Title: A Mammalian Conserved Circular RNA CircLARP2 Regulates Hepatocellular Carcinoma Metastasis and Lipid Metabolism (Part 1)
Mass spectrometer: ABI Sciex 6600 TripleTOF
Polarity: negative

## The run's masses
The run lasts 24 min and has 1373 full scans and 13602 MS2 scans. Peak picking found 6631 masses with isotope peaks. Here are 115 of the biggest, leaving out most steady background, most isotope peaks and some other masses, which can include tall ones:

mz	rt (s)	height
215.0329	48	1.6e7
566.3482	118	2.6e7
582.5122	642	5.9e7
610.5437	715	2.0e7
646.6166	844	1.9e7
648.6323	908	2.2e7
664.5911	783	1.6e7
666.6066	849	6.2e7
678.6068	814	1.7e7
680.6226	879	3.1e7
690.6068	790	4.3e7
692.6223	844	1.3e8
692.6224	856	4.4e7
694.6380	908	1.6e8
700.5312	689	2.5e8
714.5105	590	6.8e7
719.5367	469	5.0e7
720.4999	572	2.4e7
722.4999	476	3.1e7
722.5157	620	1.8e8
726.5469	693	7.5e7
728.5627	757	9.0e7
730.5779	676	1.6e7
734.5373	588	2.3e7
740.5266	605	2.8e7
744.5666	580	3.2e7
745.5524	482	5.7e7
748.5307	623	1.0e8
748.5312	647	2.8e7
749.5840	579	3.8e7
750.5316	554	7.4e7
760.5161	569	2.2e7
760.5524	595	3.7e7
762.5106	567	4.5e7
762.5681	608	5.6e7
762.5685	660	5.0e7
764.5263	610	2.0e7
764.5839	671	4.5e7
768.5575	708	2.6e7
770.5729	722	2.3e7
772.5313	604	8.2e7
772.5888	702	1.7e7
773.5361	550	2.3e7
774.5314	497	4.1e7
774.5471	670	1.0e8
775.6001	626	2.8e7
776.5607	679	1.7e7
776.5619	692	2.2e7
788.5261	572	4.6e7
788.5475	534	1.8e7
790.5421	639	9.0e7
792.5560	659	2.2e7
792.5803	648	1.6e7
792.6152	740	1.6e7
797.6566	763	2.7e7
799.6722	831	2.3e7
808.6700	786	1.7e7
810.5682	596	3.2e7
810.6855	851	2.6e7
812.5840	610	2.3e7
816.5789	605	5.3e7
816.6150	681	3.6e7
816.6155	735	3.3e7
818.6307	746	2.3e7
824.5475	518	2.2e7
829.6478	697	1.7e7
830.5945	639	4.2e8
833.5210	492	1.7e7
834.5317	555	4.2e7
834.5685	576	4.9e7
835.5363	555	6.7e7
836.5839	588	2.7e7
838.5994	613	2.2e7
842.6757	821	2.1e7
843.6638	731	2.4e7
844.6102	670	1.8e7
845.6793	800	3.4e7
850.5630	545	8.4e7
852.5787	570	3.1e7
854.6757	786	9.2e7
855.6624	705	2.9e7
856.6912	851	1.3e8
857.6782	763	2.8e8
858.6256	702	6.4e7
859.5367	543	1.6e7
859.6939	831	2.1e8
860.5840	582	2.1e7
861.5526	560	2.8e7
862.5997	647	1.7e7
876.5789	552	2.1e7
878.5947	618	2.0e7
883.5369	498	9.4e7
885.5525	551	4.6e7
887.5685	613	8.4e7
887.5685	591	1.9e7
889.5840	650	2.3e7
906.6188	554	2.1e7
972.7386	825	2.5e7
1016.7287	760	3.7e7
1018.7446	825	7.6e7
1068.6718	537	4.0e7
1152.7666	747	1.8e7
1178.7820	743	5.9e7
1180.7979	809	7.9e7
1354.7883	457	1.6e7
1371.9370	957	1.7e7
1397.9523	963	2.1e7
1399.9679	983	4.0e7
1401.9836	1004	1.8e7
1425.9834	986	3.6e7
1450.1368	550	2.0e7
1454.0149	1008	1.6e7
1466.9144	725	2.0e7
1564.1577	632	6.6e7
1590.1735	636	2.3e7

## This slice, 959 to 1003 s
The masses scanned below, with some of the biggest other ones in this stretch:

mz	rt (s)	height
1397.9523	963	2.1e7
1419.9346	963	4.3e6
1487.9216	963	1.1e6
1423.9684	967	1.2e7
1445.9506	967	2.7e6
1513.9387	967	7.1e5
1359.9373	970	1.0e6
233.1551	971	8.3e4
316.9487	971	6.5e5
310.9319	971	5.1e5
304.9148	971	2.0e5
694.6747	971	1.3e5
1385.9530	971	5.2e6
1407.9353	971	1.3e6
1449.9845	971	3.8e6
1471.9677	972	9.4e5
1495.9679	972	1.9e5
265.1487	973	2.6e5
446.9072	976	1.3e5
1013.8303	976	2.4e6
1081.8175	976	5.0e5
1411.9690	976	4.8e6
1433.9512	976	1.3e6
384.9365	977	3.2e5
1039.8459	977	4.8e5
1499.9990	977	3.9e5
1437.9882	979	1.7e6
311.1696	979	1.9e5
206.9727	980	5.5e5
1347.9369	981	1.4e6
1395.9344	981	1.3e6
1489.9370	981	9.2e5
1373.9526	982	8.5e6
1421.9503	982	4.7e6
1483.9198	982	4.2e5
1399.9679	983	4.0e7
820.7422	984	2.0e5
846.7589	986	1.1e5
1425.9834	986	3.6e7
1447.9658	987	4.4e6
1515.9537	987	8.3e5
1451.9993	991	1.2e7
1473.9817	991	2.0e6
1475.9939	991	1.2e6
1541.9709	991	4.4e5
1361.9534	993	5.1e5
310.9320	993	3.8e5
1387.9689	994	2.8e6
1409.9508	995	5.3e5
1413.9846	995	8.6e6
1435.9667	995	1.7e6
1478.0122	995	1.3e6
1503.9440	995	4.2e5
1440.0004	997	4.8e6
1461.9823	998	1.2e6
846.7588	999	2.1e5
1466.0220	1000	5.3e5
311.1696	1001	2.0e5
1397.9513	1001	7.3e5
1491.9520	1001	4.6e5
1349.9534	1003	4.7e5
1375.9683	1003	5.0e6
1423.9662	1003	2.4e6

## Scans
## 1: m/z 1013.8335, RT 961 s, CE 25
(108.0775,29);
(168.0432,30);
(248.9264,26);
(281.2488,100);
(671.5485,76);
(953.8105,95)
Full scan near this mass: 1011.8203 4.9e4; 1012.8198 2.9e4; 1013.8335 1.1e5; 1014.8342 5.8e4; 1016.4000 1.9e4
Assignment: C58H114N2O9P-; most likely C57H113N2O7P as [M+HCOO]-. No structure assigned. (p = 0.80). Class: Sphingolipids. A better scan would help confirm this.
Fragment ions: 168.0432 = C4H11NO4P-; 281.2488 = C18H33O2-; 953.8105 = C56H110N2O7P- loss of C2H4O2
Ranked candidates for C57H113N2O7P [M+HCOO]-: 0.17 CCCCCCCCCCCCCC=CC(OC(=O)CCCCCCCCCCCCCCCCC)C(COP(=O)([O-])OCC[N+](C)(C)C)NC(=O)CCCCCCCCCCCCCCC; 0.08 CCCCCCCCCCCC=CC(OC(=O)CCCCCCCCCCCCCCCCC)C(COP(=O)([O-])OCC[N+](C)(C)C)NC(=O)CCCCCCCCCCCCCCCCC; 0.75 none of these

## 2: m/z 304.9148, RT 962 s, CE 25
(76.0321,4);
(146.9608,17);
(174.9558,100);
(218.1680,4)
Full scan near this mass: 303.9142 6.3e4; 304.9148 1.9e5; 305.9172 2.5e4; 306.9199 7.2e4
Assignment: Likely inorganic or metal-containing ion. (p = 0.65)

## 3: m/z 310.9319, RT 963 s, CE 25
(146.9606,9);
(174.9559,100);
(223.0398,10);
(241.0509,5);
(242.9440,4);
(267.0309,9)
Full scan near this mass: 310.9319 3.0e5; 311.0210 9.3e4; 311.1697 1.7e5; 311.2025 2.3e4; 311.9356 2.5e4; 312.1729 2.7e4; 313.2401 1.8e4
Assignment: Likely inorganic or metal-containing ion. (p = 0.80)

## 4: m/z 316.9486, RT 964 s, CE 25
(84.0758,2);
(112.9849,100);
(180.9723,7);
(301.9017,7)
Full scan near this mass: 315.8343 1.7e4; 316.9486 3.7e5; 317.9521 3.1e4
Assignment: Likely inorganic or metal-containing ion. (p = 0.65)

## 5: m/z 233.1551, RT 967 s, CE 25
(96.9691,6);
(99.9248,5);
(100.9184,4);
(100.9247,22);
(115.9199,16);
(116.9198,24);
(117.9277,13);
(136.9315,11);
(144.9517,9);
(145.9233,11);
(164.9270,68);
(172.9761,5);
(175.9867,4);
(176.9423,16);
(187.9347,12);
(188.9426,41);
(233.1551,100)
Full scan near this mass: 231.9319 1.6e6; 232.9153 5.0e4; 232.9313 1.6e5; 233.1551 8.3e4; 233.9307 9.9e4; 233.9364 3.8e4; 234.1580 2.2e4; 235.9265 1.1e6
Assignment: Likely inorganic or metal-containing ion. (p = 0.80) The spectrum may be mixed.

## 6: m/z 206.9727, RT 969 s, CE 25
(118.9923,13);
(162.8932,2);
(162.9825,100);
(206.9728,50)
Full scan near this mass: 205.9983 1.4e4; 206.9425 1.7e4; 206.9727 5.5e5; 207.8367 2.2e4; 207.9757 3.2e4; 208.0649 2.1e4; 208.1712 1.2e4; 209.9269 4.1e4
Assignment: Likely inorganic or metal-containing ion. (p = 0.80)

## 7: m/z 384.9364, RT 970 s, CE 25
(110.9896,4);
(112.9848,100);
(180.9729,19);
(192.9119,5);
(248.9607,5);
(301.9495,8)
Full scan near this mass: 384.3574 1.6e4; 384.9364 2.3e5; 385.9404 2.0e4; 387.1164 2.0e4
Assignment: Reads as salt cluster ion (C6O6F9Na2-). (p = 0.96)

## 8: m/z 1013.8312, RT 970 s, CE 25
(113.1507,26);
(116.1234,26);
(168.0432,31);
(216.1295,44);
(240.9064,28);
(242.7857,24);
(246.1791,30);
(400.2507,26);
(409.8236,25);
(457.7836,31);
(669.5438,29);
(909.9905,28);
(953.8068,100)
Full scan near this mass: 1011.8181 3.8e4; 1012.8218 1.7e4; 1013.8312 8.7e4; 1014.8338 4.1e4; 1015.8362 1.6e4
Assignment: Ion formula probably C58H114N2O9P-. A better scan would help confirm this.

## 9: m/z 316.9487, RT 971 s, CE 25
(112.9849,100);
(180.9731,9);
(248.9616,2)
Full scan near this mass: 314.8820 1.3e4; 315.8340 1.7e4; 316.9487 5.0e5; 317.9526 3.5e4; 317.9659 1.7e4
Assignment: Reads as salt cluster ion (C5HO6F6Na2-). (p = 0.95)

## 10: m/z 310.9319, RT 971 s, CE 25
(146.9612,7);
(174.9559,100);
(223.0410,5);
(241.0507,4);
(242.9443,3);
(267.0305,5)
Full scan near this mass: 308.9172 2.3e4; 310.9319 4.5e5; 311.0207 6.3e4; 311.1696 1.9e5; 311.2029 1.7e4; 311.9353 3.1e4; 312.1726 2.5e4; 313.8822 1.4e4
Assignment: Likely inorganic or metal-containing ion. (p = 0.80)

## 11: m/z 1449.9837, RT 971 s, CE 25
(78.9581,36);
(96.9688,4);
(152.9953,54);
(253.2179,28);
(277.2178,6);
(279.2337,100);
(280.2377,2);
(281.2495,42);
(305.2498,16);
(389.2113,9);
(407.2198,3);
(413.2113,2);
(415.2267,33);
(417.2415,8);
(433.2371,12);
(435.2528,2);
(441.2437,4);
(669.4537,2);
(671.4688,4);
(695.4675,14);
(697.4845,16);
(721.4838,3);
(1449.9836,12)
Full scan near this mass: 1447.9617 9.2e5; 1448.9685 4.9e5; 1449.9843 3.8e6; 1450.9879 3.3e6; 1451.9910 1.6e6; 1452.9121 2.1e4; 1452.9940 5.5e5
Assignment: Ion formula probably C81H143O17P2-. (p = 0.72). Class: Glycerophospholipids.
Fragment ions: 152.9953 = C3H6O5P-; 253.2179 = C16H29O2-; 277.2178 = C18H29O2-; 279.2337 = C18H31O2-; 281.2495 = C18H33O2-; 305.2498 = C20H33O2-; 389.2113 = C19H34O6P-; 415.2267 = C21H36O6P-; 417.2415 = C21H38O6P-; 433.2371 = C21H38O7P-; 1449.9836 = C81H143O17P2- (precursor)

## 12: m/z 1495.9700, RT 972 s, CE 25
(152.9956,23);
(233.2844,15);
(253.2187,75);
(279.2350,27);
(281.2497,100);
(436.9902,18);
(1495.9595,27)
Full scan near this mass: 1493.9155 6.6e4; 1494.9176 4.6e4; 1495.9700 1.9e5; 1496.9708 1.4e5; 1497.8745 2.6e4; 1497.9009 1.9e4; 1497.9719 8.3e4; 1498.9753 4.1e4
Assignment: A weak lead: CL 74:9, C83H144O17P2, [M+Na-2H]-. This ion alone may not settle the call. (p = 0.52).
Fragment ions: 253.2187 = C16H29O2-; 281.2497 = C18H33O2-; 1495.9595 = C83H142NaO17P2- (precursor)

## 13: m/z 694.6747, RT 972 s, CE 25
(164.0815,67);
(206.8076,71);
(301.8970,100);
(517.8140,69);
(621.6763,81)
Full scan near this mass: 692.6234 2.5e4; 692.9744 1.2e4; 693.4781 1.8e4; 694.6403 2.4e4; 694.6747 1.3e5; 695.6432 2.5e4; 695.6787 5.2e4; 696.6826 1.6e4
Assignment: Likely inorganic or metal-containing ion. (p = 0.65)

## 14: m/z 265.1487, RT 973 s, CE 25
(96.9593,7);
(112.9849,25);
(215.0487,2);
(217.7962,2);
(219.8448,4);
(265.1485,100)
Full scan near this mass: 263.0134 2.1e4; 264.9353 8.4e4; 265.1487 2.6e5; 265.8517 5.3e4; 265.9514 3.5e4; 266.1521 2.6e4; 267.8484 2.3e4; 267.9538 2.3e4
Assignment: Ion formula probably C12H25O4S-.

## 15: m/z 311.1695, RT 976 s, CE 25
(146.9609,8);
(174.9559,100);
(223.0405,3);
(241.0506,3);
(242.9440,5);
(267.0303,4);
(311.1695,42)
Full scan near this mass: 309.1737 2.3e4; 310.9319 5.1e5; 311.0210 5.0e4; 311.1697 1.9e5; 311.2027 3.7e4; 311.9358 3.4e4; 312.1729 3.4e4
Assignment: Ion formula probably C17H27O3S-. This spectrum alone may not be enough to confirm it. Much of the strong signal is not assigned to this ion. The spectrum may be mixed.

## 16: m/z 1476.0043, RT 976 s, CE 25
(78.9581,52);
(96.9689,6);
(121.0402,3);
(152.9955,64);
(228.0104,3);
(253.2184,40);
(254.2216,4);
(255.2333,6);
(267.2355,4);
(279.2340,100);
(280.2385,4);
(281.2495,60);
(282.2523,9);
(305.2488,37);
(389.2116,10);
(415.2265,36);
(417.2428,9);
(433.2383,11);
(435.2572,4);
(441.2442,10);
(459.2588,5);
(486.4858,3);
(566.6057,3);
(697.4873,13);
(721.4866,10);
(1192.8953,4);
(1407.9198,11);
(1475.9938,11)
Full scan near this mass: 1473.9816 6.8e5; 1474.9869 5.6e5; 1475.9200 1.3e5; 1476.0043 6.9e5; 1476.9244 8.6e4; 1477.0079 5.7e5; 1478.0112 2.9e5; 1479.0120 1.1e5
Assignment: Ion formula probably C83H145O17P2-. A better scan would help confirm this. (p = 0.78).
Fragment ions: 96.9689 = H2O4P-; 152.9955 = C3H6O5P-; 253.2184 = C16H29O2-; 255.2333 = C16H31O2-; 279.2340 = C18H31O2-; 281.2495 = C18H33O2-; 305.2488 = C20H33O2-; 389.2116 = C19H34O6P-; 415.2265 = C21H36O6P-; 417.2428 = C21H38O6P-; 441.2442 = C30H33O3-; 1475.9938 = C83H145O17P2- (precursor)

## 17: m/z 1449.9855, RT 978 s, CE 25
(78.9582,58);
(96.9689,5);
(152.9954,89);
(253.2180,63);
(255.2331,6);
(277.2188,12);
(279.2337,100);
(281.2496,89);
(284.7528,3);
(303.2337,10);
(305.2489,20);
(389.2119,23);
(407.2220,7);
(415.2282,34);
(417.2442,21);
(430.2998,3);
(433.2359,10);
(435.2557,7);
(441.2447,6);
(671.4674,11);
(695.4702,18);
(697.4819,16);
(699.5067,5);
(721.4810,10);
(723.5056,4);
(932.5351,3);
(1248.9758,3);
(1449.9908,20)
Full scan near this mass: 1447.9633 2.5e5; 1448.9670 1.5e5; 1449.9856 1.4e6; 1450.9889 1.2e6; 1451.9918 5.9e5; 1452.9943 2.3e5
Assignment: Ion formula probably C81H143O17P2-. (p = 0.72). Class: Glycerophospholipids.
Fragment ions: 96.9689 = H2O4P-; 152.9954 = C3H6O5P-; 253.2180 = C16H29O2-; 255.2331 = C16H31O2-; 277.2188 = C18H29O2-; 279.2337 = C18H31O2-; 281.2496 = C18H33O2-; 303.2337 = C20H31O2-; 305.2489 = C20H33O2-; 389.2119 = C19H34O6P-; 407.2220 = C19H36O7P-; 415.2282 = C28H31O3-; 417.2442 = C28H33O3-; 435.2557 = C28H35O4-; 441.2447 = C30H33O3-; 1449.9908 = C81H143O17P2- (precursor)

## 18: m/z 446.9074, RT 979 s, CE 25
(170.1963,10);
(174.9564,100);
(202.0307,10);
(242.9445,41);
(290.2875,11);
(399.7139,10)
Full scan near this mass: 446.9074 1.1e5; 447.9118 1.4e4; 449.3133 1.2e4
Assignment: Likely inorganic or metal-containing ion. (p = 0.65)

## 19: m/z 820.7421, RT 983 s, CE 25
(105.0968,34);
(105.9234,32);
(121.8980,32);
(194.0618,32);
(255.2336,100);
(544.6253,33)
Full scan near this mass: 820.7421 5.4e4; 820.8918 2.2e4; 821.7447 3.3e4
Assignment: Ion formula probably C51H98NO6-. A better scan would help confirm this.

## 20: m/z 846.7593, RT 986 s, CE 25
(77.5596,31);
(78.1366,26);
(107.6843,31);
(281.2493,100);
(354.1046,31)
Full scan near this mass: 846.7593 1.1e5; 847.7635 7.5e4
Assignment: Ion formula probably C53H100NO6-. A better scan would help confirm this.

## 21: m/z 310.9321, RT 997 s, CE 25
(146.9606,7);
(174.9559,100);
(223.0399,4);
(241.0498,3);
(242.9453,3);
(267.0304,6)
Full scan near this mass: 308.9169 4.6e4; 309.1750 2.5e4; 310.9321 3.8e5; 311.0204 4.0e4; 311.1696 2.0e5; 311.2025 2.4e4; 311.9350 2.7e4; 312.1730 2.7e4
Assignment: Likely inorganic or metal-containing ion. (p = 0.80)

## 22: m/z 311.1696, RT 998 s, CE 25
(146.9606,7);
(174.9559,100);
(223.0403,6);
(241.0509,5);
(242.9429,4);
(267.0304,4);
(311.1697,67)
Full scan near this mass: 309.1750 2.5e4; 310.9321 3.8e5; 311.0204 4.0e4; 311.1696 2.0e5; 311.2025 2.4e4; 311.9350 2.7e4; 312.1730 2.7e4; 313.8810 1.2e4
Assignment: Ion formula probably C17H27O3S-. This spectrum alone may not be enough to confirm it. Much of the strong signal is not assigned to this ion. The spectrum may be mixed.

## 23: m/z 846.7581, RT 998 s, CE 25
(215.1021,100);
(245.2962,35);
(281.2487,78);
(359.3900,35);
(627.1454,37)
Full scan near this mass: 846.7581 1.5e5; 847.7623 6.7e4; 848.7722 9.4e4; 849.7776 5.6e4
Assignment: Ion formula probably C53H100NO6-. A better scan would help confirm this. Much of the strong signal is not assigned to this ion.

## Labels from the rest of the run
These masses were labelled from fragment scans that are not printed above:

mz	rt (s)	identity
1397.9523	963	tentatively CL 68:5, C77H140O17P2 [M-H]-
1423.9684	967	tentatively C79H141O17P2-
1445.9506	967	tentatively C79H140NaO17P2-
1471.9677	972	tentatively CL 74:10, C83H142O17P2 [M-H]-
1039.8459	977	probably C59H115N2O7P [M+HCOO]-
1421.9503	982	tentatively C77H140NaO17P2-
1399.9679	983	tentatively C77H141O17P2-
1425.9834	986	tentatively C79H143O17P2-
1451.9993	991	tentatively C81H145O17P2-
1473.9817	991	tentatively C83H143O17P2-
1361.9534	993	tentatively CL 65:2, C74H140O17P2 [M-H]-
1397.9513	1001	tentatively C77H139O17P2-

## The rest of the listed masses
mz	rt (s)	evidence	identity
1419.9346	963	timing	probably [M+Na-2H]- of the molecule that gives 1397.9523 (tentatively CL 68:5)
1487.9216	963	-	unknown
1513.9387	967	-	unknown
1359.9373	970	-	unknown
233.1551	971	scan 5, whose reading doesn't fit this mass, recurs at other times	unknown (perhaps background, or a peak's tail)
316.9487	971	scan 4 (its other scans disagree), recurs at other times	probably an inorganic or metal-containing ion (perhaps background, or a peak's tail)
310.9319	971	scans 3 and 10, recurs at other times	probably an inorganic or metal-containing ion (perhaps background, or a peak's tail)
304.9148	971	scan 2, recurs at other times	probably an inorganic or metal-containing ion (perhaps background, or a peak's tail)
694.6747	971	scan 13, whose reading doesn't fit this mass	unknown
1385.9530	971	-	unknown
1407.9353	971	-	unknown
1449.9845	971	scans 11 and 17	tentatively C81H143O17P2-
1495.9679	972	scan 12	tentatively CL 74:9, C83H144O17P2 [M+Na-2H]-
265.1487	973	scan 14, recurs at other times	tentatively C12H25O4S- (perhaps background, or a peak's tail)
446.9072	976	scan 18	probably an inorganic or metal-containing ion
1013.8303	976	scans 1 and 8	probably C57H113N2O7P [M+HCOO]-
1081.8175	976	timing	probably [M+HCOO+HCOONa]- of the molecule that gives 1013.8303 (C57H113N2O7P)
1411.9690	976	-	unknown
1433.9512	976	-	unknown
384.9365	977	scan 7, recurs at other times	probably a salt cluster ion (perhaps background, or a peak's tail)
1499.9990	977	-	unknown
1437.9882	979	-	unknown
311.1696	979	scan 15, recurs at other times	tentatively C17H27O3S- (the spectrum may be mixed) (perhaps background, or a peak's tail)
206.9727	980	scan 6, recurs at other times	probably an inorganic or metal-containing ion (perhaps background, or a peak's tail)
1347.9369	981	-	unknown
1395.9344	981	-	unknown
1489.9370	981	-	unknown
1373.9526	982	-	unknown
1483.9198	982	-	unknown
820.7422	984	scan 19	tentatively C51H98NO6-
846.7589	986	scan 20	tentatively C53H100NO6-
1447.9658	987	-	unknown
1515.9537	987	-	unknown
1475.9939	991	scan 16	tentatively C83H145O17P2-
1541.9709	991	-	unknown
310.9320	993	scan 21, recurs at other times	probably an inorganic or metal-containing ion (perhaps background, or a peak's tail)
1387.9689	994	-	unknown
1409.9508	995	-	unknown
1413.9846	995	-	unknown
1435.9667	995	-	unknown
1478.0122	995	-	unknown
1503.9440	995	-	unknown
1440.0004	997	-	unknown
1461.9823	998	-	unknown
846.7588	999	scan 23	tentatively C53H100NO6- (the spectrum may be mixed)
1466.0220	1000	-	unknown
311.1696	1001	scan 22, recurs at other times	tentatively C17H27O3S- (the spectrum may be mixed) (perhaps background, or a peak's tail)
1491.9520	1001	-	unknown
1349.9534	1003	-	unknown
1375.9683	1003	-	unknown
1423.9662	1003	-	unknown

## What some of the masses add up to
- At 963 s, 2 masses probably come from one molecule, tentatively CL 68:5 (C77H140O17P2): 1397.9523 [M-H]- and 1419.9346 [M+Na-2H]-.
- At 976 s, 2 masses probably come from one molecule, C57H113N2O7P: 1013.8303 [M+HCOO]- and 1081.8175 [M+HCOO+HCOONa]-.